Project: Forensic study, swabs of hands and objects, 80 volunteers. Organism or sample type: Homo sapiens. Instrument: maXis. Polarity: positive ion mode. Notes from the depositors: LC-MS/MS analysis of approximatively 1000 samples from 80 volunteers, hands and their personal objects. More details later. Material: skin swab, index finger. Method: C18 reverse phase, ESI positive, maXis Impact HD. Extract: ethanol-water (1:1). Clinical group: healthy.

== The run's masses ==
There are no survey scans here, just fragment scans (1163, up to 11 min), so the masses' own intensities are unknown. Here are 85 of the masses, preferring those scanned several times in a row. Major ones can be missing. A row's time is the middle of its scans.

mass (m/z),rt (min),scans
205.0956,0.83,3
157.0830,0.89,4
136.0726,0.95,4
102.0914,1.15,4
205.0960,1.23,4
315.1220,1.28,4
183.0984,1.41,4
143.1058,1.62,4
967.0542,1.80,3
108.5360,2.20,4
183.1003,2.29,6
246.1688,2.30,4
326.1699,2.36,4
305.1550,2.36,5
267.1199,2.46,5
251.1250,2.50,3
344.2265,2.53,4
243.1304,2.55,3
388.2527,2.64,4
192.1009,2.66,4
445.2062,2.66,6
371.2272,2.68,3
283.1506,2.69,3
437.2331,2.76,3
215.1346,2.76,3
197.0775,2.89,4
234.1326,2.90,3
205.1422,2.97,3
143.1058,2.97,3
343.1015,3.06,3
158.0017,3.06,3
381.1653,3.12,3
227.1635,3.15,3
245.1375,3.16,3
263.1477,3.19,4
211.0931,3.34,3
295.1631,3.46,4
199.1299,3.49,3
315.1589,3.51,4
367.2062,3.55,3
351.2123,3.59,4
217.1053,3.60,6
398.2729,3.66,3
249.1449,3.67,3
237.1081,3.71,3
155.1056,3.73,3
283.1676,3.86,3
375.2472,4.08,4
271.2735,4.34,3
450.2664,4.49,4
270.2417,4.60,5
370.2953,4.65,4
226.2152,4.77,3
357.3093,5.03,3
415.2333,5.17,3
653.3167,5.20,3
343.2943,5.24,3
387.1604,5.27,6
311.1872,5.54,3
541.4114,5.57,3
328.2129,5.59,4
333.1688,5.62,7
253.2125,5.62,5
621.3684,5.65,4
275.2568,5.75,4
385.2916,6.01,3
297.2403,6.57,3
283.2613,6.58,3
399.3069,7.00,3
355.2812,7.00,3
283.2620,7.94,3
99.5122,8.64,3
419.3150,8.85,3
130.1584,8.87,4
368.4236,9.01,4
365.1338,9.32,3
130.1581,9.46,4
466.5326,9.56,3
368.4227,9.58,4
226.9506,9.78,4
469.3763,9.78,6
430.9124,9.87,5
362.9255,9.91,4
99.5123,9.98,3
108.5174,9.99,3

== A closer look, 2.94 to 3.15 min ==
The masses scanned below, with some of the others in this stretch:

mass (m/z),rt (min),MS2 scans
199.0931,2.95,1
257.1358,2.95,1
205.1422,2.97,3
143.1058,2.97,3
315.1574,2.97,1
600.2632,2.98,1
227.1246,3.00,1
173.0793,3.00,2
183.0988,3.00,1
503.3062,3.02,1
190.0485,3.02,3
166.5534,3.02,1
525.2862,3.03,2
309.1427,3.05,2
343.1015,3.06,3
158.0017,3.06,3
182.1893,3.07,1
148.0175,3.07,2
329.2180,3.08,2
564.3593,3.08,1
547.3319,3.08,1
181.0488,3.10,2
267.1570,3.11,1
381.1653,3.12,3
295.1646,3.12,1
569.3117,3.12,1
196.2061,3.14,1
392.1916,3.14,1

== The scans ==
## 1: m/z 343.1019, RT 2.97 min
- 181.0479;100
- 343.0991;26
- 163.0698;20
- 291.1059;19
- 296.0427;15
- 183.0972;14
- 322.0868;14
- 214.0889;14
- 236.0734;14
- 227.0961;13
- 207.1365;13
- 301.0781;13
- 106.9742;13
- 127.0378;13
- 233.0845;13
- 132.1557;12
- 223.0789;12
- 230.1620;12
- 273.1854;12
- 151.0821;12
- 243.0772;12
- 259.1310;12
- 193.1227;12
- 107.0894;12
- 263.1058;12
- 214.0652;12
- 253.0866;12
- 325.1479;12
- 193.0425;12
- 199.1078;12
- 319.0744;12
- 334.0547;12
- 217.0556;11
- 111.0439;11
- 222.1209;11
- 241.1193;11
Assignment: Ion formula probably C15H19O9+. This scan alone may not settle the call. Much of the strong signal is not assigned to this ion.

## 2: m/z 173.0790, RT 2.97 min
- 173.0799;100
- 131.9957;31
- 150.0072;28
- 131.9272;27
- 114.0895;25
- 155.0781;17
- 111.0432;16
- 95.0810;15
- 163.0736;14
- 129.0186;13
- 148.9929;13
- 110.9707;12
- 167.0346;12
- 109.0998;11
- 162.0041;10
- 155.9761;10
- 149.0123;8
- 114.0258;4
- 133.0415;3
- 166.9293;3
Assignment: Ion formula probably C8H13O4+. This scan alone may not settle the call.

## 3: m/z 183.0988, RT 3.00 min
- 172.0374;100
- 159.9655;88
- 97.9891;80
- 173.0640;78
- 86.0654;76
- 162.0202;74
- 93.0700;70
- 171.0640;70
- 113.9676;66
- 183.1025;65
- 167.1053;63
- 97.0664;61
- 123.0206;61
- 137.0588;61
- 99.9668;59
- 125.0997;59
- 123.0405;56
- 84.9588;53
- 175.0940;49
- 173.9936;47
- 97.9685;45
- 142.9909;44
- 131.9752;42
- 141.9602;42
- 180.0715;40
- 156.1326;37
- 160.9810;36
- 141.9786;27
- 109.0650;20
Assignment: Ion formula probably C8H16NaO3+. This scan alone may not settle the call. Much of the strong signal is not assigned to this ion.

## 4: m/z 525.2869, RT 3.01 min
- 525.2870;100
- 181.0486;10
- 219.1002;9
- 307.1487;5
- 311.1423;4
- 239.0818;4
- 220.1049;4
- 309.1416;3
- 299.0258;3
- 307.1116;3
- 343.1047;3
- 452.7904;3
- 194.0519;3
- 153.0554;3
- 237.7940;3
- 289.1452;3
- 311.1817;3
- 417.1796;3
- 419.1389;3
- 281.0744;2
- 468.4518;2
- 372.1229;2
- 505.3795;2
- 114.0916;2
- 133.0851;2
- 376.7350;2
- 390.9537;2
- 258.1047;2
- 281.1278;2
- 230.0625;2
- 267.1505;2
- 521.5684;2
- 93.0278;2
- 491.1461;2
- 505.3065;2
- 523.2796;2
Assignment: Ion formula probably C22H46NaO12+. This ion alone may not settle the call.

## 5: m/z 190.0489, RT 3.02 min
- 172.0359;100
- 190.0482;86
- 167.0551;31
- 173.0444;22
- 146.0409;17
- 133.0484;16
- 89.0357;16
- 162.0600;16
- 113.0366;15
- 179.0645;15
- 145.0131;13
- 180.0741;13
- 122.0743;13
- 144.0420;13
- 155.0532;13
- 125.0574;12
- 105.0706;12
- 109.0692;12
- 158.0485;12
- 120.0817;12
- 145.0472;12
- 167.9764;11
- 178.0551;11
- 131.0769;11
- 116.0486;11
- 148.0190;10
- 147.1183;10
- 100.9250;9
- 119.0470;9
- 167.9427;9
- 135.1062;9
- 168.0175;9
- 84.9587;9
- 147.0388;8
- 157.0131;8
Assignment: Ion formula probably C10H8NO3+. Much of the strong signal is not assigned to this ion.

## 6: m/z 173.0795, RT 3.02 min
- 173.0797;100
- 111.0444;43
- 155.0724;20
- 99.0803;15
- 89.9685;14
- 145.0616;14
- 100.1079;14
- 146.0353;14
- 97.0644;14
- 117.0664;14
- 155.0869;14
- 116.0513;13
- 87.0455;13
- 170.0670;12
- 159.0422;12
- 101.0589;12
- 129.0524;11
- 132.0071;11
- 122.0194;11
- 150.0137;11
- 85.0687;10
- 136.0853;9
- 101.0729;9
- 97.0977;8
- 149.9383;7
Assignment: Ion formula probably C8H13O4+.

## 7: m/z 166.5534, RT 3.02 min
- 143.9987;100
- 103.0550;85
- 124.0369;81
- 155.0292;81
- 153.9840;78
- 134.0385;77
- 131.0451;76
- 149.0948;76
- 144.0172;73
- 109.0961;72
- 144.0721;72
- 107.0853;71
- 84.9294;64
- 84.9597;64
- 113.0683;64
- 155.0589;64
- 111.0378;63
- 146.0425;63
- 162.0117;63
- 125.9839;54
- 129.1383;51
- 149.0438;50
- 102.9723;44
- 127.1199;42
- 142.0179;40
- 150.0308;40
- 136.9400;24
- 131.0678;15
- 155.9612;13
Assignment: No confident match or formula.

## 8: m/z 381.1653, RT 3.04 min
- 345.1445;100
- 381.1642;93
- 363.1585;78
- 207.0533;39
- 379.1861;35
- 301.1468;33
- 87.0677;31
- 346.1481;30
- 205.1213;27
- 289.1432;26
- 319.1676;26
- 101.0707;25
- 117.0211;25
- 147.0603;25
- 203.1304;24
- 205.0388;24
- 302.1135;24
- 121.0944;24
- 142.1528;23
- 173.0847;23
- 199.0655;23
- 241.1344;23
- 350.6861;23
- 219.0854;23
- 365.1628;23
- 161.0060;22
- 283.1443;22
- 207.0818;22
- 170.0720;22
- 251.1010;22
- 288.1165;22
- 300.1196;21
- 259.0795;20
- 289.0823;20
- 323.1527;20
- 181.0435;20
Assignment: Ion formula probably C21H26NaO5+. This scan alone may not settle the call. Much of the strong signal is not assigned to this ion.

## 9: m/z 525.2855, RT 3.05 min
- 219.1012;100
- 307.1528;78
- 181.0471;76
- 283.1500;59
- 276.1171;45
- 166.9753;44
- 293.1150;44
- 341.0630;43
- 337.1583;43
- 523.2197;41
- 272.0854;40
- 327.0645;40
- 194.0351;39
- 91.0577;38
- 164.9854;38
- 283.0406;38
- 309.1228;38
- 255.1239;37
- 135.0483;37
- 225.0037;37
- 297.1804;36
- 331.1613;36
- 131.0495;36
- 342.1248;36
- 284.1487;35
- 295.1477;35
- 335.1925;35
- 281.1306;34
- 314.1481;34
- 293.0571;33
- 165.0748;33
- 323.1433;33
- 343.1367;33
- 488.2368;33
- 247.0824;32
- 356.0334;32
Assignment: Ion formula probably C22H46NaO12+. This ion alone may not settle the call. Much of the strong signal is not assigned to this ion.

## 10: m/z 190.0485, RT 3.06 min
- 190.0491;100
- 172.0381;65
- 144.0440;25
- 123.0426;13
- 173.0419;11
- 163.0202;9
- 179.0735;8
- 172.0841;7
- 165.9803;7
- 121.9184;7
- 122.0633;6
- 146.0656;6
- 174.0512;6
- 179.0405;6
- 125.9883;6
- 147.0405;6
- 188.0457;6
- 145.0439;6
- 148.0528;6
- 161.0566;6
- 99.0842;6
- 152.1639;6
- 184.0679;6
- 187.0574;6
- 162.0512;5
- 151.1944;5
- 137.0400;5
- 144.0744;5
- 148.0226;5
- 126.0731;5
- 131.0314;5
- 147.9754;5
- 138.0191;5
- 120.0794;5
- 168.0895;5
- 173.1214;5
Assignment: Ion C10H8NO3+, likely [M+H]+ of C10H7NO3; structure open. Estimated probability 0.79.
Peak assignments:
  m/z 172.0381 C10H6NO2+ loss of H2O
  m/z 144.0440 C9H6NO+ loss of CH2O2
  m/z 138.0191 C6H4NO3+ loss of C4H4
  m/z 123.0426 C7H7O2+ loss of C3HNO

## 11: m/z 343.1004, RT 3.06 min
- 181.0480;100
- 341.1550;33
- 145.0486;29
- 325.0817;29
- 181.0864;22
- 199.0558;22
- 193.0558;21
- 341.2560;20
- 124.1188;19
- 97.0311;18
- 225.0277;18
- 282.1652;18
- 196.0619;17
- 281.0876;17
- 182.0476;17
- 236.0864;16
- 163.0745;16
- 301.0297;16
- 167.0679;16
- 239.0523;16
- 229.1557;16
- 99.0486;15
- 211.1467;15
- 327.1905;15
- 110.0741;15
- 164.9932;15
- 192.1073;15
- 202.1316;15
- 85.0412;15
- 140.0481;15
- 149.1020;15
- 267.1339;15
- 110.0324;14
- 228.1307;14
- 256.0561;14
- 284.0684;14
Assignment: Composition C15H19O9+; not identified further. This scan alone may not settle the call. Much of the strong signal is not assigned to this ion.

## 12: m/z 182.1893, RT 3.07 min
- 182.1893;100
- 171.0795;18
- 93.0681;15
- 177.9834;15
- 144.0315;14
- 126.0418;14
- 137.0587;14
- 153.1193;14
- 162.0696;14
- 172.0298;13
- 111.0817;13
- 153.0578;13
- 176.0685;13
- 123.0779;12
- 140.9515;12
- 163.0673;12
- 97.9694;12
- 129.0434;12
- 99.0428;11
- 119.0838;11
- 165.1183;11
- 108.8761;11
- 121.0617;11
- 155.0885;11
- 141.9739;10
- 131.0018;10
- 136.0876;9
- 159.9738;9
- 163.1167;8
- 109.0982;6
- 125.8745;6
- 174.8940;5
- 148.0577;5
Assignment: Ion formula probably C12H24N+. This scan alone may not settle the call. Much of the strong signal is not assigned to this ion.

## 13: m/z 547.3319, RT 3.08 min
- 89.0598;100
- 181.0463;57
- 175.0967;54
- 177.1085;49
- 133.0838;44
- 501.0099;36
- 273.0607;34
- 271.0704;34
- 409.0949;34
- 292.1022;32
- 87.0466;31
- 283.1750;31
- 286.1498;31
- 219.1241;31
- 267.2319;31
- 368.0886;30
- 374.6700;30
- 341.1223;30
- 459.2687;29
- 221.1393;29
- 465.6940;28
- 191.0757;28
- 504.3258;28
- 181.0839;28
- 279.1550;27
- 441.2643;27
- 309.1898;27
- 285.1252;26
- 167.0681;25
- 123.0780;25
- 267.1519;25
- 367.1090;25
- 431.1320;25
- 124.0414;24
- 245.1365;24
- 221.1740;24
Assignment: Ion formula probably C24H51O13+. This scan alone may not settle the call. Much of the strong signal is not assigned to this ion.

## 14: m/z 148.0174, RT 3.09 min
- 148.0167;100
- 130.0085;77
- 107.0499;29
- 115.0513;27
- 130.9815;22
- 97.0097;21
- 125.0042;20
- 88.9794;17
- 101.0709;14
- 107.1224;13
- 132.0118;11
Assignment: Unassigned.

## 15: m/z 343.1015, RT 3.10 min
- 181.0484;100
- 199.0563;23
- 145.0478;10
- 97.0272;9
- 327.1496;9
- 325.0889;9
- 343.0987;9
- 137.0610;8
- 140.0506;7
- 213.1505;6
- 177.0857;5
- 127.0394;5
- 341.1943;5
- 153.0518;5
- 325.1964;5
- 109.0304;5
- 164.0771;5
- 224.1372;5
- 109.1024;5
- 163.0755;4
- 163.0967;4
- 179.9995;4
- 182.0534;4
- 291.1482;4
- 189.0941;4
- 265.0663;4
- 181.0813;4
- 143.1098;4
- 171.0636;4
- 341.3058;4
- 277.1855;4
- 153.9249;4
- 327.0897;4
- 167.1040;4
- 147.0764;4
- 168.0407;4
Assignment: Ion C15H19O9+, likely [M+H]+ of C15H18O9; structure open. Estimated probability 0.72.
Peak assignments:
  m/z 343.0987 precursor
  m/z 325.0889 C15H17O8+ loss of H2O
  m/z 181.0484 C9H9O4+
  m/z 171.0636 C8H11O4+
  m/z 163.0967 C7H15O4+
  m/z 163.0755 C10H11O2+
  m/z 127.0394 C6H7O3+
  m/z 97.0272 C5H5O2+

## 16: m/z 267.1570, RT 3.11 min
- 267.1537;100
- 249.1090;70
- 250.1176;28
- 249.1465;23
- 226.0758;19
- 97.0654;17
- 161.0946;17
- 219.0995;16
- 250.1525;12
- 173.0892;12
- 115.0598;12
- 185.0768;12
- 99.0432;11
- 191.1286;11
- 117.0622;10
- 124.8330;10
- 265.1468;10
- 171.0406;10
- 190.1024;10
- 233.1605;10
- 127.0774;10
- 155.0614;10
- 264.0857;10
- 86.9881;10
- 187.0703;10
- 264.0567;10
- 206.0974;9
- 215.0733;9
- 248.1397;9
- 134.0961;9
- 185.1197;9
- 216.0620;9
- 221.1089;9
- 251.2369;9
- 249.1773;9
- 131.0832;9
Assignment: Ion formula probably C13H24NaO4+. This ion alone may not settle the call.

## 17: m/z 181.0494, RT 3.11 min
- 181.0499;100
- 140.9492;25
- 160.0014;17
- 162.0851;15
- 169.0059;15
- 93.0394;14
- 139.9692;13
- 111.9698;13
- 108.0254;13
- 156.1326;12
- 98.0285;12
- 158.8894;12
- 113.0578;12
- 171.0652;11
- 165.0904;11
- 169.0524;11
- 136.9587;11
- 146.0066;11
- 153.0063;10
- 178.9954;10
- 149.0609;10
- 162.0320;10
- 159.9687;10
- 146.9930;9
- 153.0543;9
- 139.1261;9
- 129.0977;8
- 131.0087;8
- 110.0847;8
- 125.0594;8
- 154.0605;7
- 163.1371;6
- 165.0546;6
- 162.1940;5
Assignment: Ion formula probably C9H9O4+. Much of the strong signal is not assigned to this ion.

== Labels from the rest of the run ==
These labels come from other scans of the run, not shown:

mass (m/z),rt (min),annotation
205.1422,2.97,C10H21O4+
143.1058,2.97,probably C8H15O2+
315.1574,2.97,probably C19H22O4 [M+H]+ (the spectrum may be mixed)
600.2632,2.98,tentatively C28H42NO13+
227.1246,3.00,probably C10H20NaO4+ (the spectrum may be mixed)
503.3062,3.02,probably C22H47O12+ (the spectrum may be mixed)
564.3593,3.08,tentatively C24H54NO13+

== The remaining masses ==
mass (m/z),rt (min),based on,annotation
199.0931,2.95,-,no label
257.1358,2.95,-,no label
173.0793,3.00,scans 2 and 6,tentatively C8H13O4+
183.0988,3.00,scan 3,tentatively C8H16NaO3+ (the spectrum may be mixed)
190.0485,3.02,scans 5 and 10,probably C10H7NO3 [M+H]+
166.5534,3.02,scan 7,no label
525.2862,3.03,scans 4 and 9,tentatively C22H46NaO12+
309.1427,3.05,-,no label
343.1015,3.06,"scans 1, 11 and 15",probably C15H18O9 [M+H]+
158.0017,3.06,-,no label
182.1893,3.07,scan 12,tentatively C12H24N+ (the spectrum may be mixed)
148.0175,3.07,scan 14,no label
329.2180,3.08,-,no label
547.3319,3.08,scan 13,tentatively C24H51O13+ (the spectrum may be mixed)
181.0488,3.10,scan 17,tentatively C9H9O4+ (the spectrum may be mixed)
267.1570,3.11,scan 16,tentatively C13H24NaO4+
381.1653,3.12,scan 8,tentatively C21H26NaO5+ (the spectrum may be mixed)
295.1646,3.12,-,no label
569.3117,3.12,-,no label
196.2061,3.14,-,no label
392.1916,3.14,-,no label